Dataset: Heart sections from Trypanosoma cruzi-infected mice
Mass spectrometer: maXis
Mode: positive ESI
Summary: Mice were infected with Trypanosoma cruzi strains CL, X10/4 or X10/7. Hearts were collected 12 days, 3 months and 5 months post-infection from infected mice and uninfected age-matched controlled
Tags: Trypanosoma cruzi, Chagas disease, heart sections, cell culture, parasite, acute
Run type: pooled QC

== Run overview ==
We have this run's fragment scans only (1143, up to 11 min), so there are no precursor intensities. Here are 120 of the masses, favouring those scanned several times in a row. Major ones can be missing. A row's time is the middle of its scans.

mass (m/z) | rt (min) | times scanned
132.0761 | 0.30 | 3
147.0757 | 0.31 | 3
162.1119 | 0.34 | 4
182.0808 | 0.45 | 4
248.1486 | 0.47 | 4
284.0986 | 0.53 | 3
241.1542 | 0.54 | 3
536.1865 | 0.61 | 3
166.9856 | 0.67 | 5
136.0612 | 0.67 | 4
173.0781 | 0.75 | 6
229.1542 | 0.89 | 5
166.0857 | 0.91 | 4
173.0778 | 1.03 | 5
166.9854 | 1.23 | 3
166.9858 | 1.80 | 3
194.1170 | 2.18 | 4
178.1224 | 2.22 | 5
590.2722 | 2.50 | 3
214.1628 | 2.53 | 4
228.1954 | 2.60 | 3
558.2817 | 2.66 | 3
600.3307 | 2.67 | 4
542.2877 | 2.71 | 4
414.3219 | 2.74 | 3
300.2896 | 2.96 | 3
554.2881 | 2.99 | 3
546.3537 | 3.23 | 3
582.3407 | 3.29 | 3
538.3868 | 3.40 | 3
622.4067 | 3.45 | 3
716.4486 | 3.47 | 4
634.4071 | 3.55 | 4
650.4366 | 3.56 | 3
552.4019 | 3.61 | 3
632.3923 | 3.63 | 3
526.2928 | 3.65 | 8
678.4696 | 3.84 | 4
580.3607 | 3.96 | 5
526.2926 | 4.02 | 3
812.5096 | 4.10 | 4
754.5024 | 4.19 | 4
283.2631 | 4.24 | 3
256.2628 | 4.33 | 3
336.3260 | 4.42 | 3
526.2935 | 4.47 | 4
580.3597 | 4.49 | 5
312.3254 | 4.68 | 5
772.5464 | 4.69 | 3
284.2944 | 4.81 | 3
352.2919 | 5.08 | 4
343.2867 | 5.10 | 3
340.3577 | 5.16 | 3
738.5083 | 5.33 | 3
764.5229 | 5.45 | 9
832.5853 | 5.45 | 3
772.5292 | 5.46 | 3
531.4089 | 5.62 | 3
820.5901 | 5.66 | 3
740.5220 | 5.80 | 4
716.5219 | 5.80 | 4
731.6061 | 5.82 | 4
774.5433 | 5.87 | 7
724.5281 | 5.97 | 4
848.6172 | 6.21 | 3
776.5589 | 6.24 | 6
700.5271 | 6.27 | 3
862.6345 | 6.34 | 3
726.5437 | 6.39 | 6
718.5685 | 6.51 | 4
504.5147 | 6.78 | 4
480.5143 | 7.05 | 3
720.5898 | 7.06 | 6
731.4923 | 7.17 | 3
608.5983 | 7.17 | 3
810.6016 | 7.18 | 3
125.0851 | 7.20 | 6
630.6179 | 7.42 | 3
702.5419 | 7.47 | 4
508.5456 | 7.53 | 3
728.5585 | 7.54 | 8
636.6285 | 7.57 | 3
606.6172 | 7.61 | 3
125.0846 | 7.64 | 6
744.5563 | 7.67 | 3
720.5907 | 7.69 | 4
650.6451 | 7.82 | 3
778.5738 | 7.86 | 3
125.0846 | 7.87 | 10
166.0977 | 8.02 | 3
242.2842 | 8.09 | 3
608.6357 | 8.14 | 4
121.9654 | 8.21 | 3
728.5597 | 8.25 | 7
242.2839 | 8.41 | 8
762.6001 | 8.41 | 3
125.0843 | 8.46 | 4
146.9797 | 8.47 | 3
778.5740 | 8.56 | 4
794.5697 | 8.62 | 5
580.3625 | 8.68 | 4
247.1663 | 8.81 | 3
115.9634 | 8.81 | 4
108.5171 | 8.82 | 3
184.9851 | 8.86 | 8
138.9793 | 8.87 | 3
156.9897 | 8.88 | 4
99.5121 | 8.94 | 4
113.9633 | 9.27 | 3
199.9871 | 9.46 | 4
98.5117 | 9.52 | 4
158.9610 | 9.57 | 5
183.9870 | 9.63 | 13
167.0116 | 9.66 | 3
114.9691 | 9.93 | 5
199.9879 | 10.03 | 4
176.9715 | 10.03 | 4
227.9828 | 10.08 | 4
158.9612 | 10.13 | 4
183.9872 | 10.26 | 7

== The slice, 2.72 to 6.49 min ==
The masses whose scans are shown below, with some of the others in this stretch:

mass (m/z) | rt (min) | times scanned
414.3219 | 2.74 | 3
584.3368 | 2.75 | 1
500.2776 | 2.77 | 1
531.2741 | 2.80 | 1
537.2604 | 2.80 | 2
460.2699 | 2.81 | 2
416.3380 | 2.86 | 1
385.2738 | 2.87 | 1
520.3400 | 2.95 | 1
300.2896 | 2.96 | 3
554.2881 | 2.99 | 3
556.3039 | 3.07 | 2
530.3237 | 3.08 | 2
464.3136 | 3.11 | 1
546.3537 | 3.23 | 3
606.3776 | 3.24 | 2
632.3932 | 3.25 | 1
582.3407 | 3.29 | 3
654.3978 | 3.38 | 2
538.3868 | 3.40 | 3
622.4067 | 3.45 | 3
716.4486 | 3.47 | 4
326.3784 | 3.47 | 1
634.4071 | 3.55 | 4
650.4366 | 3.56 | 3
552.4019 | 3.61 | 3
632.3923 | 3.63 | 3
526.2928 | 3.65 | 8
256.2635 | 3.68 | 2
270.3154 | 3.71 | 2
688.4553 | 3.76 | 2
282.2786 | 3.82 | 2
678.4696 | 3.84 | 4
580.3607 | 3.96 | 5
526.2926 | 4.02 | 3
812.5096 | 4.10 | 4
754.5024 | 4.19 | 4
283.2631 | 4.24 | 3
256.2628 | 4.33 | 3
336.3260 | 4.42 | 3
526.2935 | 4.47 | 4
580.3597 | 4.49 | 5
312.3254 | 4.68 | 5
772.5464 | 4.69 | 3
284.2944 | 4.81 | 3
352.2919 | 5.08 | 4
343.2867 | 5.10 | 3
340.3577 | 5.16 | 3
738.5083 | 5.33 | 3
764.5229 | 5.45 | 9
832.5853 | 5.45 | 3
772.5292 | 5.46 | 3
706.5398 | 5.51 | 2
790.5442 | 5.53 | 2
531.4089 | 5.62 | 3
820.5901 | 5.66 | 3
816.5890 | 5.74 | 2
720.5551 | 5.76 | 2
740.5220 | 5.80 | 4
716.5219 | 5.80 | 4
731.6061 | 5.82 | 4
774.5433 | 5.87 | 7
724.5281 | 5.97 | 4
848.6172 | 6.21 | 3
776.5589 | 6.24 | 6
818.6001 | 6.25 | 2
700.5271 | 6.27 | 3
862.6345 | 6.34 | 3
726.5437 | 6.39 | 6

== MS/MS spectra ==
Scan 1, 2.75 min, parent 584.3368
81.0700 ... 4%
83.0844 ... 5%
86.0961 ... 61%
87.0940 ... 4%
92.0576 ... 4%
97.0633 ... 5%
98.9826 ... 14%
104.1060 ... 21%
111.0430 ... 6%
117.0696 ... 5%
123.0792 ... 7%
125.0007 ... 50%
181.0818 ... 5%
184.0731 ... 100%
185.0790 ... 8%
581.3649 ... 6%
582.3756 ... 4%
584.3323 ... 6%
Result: Fragments: 104.1060 C5H14NO+, 98.9826 H4O4P+, 86.0961 C5H12N+. Probably PC 22:5, C30H50NO8P, as [M+H]+.

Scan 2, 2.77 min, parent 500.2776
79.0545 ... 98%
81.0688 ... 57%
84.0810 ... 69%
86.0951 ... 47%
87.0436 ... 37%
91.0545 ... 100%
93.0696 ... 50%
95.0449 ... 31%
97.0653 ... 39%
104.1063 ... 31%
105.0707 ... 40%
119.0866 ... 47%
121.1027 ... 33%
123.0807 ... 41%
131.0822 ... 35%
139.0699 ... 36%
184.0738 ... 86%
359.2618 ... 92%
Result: Ion formula C25H43NO7P+; adduct and structure open. A better scan would help confirm this.

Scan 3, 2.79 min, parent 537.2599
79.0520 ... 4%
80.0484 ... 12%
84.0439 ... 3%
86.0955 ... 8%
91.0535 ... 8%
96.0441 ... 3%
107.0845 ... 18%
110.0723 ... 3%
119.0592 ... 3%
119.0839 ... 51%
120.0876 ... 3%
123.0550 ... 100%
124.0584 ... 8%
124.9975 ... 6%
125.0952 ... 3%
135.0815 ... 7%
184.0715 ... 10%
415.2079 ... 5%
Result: By mass alone: 107.0845 C8H11+, 91.0535 C7H7+, 86.0955 C5H12N+. No confident formula. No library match.

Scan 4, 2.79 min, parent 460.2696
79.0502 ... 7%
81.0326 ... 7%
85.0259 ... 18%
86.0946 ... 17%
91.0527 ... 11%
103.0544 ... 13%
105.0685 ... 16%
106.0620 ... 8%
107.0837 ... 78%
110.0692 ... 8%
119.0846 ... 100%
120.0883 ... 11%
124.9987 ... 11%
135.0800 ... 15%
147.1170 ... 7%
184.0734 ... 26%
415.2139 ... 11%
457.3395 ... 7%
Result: Ion formula C26H38NO6+; adduct and structure open. A better scan would help confirm this.

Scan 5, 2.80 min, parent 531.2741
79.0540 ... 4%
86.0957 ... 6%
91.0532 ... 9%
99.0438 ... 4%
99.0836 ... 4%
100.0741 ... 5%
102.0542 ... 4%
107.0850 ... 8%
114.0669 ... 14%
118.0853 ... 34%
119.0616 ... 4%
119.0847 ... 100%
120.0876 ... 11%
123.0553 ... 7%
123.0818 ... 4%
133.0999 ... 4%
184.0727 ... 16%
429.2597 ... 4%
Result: By mass alone: 119.0847 C9H11+, 118.0853 C5H12NO2+, 107.0850 C8H11+, 91.0532 C7H7+, 86.0957 C5H12N+. No confident formula. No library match.

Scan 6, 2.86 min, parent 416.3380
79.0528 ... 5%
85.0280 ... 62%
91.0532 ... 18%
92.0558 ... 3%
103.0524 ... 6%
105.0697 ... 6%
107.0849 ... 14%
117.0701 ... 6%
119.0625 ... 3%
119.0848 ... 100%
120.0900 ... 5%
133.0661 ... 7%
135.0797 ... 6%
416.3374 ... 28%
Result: Ion formula C23H46NO5+; adduct and structure open. A better scan would help confirm this.

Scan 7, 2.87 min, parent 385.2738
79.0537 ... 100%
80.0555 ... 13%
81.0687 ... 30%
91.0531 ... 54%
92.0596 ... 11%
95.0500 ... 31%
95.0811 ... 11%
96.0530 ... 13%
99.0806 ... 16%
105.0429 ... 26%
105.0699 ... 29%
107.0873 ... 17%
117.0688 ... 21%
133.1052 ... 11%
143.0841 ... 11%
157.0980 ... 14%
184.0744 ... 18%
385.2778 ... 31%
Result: Peaks explained: 91.0531 C7H7+, 81.0687 C6H9+, 79.0537 C6H7+. Best ion formula, uncertain: C25H37O3+.
Candidates for C25H36O3 [M+H]+, with the chance of each: CCC=CCC=CCC=CCC=CCC=CCC=CCCC(=O)OCC1CO1 (0.22); Debilisone D, C=CCCC=CC#CC#CCCCCCCCCCCC1CC(CO)OC1=O (0.04); other (0.74)

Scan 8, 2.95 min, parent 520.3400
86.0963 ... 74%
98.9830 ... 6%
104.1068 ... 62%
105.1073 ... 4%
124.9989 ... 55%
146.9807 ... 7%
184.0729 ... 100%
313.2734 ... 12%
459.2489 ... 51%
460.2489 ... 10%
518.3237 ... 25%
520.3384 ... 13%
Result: Fragment formulas: 313.2734 C19H37O3+, 104.1068 C5H14NO+, 98.9830 H4O4P+, 86.0963 C5H12N+. Ion C26H51NO7P+, likely [M+H]+ of C26H50NO7P; structure open. Likely class: Glycerophospholipids.

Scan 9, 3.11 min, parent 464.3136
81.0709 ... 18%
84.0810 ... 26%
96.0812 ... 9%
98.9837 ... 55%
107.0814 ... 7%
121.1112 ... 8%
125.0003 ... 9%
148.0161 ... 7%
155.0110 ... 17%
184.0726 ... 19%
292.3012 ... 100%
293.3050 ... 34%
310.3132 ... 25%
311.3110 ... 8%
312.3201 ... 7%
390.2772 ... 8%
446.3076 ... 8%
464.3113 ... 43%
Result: Assigned product ions: 390.2772 C20H41NO4P+, 98.9837 H4O4P+, 96.0812 C6H10N+, 84.0810 C5H10N+. Ion formula C23H47NO6P+; adduct and structure open.

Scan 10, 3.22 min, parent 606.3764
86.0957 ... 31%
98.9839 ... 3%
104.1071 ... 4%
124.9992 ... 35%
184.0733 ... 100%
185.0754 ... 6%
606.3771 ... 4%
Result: A weak lead: PC 22:2;O, C30H56NO9P, [M+H]+.

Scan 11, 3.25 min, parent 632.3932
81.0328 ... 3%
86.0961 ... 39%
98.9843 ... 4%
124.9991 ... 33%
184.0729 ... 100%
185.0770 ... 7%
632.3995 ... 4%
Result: Fragment formulas: 98.9843 H4O4P+, 86.0961 C5H12N+. Ion formula C32H59NO9P+; adduct and structure open.
Candidates for C32H59NO9P [M+H]+, with the chance of each: CCCCCCCCCCCCCCCC(=O)OCC(COP(=O)(O)OCC[N+](C)(C)C)OC(=O)CCCc1ccco1 (0.21); other (0.79)

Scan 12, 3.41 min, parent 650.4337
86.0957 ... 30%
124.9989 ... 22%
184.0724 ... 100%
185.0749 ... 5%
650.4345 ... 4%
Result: Probably PC 25:1;O, C33H65NO9P, as [M]+.

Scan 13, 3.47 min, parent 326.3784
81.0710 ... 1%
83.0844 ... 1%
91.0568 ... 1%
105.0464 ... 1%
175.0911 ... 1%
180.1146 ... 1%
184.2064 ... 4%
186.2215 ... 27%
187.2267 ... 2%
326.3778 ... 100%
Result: Likely Didecyl-dimethylammonium, CCCCCCCCCC[N+](C)(C)CCCCCCCCCC or a close isomer (C22H48N, [M]+).
Candidates for C22H48N [M]+, with the chance of each: Didecyl-dimethylammonium, CCCCCCCCCC[N+](C)(C)CCCCCCCCCC (0.33); other (0.67)

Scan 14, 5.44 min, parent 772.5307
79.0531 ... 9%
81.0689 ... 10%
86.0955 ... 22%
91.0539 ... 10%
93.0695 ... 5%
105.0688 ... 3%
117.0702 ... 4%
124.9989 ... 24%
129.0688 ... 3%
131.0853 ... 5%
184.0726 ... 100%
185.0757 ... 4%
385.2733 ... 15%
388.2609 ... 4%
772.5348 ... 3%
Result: Best ion formula, uncertain: C45H75NO7P+. This ion alone may not settle the call.

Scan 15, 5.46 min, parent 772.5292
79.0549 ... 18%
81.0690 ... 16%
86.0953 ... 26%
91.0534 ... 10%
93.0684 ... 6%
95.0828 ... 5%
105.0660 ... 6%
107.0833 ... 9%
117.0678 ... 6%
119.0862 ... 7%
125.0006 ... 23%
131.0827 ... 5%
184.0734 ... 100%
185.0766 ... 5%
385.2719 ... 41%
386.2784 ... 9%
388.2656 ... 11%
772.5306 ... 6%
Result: Best ion formula, uncertain: C45H75NO7P+. This ion alone may not settle the call.

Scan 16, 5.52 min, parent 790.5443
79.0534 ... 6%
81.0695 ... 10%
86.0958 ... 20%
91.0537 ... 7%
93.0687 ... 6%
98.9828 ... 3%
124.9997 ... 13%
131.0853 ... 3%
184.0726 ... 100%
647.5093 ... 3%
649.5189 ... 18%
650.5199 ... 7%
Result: Mass differences fit C2H8NO4P to 649.5189. Fragments: 649.5189 C43H69O4+, 86.0958 C5H12N+. Best ion formula, uncertain: C45H77NO8P+.

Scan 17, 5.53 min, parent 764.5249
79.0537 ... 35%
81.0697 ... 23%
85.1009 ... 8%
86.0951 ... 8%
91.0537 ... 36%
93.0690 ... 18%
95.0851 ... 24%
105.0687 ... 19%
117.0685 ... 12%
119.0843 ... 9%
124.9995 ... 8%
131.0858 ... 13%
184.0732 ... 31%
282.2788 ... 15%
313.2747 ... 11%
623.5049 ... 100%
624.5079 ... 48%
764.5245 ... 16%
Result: Mass differences fit C2H8NO4P to 623.5049. Fragments: 105.0687 C8H9+, 95.0851 C7H11+, 93.0690 C7H9+, 91.0537 C7H7+, 81.0697 C6H9+, 79.0537 C6H7+. Ion formula C43H75NO8P+; adduct and structure open.

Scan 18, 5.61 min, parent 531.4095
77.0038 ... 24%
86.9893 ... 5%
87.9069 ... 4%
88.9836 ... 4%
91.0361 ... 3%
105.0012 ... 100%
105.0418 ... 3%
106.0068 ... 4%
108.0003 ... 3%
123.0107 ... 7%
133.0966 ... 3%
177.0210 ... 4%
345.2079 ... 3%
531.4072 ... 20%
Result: Ion formula C30H59O5S+; adduct and structure open. A better scan would help confirm this.

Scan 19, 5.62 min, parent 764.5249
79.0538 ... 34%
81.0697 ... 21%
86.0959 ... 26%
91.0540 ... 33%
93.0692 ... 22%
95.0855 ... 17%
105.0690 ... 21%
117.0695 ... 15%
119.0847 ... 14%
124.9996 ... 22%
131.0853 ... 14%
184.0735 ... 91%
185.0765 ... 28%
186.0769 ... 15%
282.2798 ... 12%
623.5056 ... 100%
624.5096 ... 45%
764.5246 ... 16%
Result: Mass differences fit C2H8NO4P to 623.5056. Fragments: 93.0692 C7H9+, 91.0540 C7H7+, 86.0959 C5H12N+, 79.0538 C6H7+. Ion formula C43H75NO8P+; adduct and structure open.

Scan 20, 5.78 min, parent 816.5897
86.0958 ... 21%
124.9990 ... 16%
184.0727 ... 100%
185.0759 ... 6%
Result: Best ion formula, uncertain: C46H84NNaO7P+.

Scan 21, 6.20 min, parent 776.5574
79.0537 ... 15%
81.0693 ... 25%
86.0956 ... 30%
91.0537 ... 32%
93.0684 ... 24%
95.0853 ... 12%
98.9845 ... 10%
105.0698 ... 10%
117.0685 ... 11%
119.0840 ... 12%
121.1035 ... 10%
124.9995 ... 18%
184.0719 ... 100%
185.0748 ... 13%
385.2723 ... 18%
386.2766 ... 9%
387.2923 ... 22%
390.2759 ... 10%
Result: Assigned ions: 93.0684 C7H9+, 91.0537 C7H7+, 86.0956 C5H12N+, 81.0693 C6H9+. Best ion formula, uncertain: C45H79NO7P+.

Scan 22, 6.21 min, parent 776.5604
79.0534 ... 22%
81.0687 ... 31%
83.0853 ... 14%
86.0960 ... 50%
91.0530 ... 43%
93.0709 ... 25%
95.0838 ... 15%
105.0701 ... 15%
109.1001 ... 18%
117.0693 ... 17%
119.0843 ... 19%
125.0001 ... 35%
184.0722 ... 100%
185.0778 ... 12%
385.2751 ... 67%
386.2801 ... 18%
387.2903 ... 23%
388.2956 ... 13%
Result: Assigned ions: 119.0843 C9H11+, 109.1001 C8H13+, 91.0530 C7H7+, 86.0960 C5H12N+, 81.0687 C6H9+, 79.0534 C6H7+. Best ion formula, uncertain: C45H79NO7P+.

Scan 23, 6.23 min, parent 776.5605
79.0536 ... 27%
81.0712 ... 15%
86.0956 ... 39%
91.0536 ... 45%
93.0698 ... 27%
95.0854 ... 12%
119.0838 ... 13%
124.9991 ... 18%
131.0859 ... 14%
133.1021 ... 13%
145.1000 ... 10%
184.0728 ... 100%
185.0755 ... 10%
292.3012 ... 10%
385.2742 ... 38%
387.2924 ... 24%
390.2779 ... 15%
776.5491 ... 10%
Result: Best ion formula, uncertain: C45H79NO7P+.

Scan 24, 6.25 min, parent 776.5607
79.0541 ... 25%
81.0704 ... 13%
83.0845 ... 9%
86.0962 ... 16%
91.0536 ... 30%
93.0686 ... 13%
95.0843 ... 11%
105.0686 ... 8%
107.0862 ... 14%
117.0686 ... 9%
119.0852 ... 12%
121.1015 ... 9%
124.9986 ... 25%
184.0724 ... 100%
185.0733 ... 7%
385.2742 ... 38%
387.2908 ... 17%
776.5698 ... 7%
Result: Fragments: 107.0862 C8H11+, 93.0686 C7H9+, 91.0536 C7H7+, 86.0962 C5H12N+, 81.0704 C6H9+, 79.0541 C6H7+. Best ion formula, uncertain: C45H79NO7P+.

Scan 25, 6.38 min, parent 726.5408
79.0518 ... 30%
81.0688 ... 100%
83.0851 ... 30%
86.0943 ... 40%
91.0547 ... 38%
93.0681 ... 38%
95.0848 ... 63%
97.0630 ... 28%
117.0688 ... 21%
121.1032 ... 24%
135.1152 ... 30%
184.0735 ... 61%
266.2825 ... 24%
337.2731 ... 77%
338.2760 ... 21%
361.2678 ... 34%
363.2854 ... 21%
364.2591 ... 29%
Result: Best ion formula, uncertain: C41H77NO7P+. A better scan would help confirm this.

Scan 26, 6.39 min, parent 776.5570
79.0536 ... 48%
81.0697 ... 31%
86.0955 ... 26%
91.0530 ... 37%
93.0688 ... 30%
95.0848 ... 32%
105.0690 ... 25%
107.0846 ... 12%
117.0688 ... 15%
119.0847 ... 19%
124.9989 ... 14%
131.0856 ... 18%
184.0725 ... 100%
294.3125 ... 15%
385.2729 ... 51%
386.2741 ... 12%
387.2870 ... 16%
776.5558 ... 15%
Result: Assigned ions: 385.2729 C25H37O3+, 95.0848 C7H11+, 91.0530 C7H7+, 79.0536 C6H7+. Best ion formula, uncertain: C45H79NO7P+.

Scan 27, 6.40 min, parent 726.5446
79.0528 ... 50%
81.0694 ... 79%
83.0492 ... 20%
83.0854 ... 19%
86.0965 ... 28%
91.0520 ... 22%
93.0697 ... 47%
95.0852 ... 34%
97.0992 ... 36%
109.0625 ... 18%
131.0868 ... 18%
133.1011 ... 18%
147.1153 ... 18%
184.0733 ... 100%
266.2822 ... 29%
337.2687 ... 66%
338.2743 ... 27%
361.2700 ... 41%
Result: Best ion formula, uncertain: C41H77NO7P+. A better scan would help confirm this.

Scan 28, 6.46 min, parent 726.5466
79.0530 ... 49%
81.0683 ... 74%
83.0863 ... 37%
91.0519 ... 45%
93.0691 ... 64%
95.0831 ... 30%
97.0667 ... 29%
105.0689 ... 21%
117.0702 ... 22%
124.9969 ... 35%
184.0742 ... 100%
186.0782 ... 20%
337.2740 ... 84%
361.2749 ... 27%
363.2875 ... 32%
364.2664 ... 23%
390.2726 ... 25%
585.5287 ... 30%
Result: Best ion formula, uncertain: C41H77NO7P+. Likely class: Glycerophospholipids. A better scan would help confirm this.

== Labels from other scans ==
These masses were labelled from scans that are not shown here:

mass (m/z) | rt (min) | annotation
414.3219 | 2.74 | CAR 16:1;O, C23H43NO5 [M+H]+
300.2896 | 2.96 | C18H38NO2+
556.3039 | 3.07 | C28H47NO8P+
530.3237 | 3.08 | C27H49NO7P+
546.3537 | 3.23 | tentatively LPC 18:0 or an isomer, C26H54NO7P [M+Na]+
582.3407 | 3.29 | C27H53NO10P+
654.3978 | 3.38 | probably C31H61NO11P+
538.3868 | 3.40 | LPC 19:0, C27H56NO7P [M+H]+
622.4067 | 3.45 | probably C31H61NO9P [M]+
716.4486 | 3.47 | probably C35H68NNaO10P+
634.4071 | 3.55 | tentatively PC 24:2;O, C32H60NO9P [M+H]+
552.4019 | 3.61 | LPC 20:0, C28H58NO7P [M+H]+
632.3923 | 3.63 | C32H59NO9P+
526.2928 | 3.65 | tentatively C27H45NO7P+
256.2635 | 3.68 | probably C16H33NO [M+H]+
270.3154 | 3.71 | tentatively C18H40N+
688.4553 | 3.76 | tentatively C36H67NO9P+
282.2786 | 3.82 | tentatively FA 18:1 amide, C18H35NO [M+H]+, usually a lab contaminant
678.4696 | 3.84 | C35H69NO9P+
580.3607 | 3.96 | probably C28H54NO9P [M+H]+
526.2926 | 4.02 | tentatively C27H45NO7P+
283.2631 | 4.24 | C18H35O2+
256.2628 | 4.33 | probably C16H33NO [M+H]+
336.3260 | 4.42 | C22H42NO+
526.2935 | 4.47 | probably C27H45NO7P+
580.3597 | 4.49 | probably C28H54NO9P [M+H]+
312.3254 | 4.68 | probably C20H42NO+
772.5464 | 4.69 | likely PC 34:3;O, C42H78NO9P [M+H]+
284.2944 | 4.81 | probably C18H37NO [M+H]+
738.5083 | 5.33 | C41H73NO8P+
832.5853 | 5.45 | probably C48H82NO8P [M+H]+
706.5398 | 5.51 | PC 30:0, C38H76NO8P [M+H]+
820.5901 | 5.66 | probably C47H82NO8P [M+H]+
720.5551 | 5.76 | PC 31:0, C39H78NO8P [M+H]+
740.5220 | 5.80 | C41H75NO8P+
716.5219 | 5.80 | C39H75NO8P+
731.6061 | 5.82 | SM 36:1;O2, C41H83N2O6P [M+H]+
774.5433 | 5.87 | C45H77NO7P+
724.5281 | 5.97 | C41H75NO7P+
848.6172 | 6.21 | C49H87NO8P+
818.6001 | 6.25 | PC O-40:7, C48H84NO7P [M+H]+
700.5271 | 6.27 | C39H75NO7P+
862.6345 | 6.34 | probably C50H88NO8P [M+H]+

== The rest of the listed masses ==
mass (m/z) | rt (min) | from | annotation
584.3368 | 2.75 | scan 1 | likely PC 22:5, C30H50NO8P [M+H]+
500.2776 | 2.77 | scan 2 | probably C25H43NO7P+
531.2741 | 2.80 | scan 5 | unknown
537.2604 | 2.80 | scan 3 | unknown
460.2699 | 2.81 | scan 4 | probably C26H38NO6+
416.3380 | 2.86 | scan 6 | probably C23H46NO5+
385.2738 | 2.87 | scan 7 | tentatively C25H37O3+
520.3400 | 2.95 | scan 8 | probably C26H50NO7P [M+H]+
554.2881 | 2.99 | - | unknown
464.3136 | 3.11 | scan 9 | probably C23H47NO6P+
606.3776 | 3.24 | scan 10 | tentatively PC 22:2;O, C30H56NO9P [M+H]+
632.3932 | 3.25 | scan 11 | C32H59NO9P+
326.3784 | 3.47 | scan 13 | likely Didecyl-dimethylammonium or an isomer, C22H48N [M]+, usually a lab contaminant
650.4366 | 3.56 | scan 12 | likely PC 25:1;O, C33H65NO9P [M]+
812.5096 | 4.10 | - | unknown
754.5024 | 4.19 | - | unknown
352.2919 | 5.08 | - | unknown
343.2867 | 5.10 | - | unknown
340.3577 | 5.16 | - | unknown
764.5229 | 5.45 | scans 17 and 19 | C43H75NO8P+
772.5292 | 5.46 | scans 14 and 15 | tentatively C45H75NO7P+
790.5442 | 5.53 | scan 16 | tentatively C45H77NO8P+
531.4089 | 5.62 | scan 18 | probably C30H59O5S+
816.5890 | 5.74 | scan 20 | tentatively C46H84NNaO7P+
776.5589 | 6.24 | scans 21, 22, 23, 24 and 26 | tentatively C45H79NO7P+
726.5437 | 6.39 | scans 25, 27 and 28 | tentatively C41H77NO7P+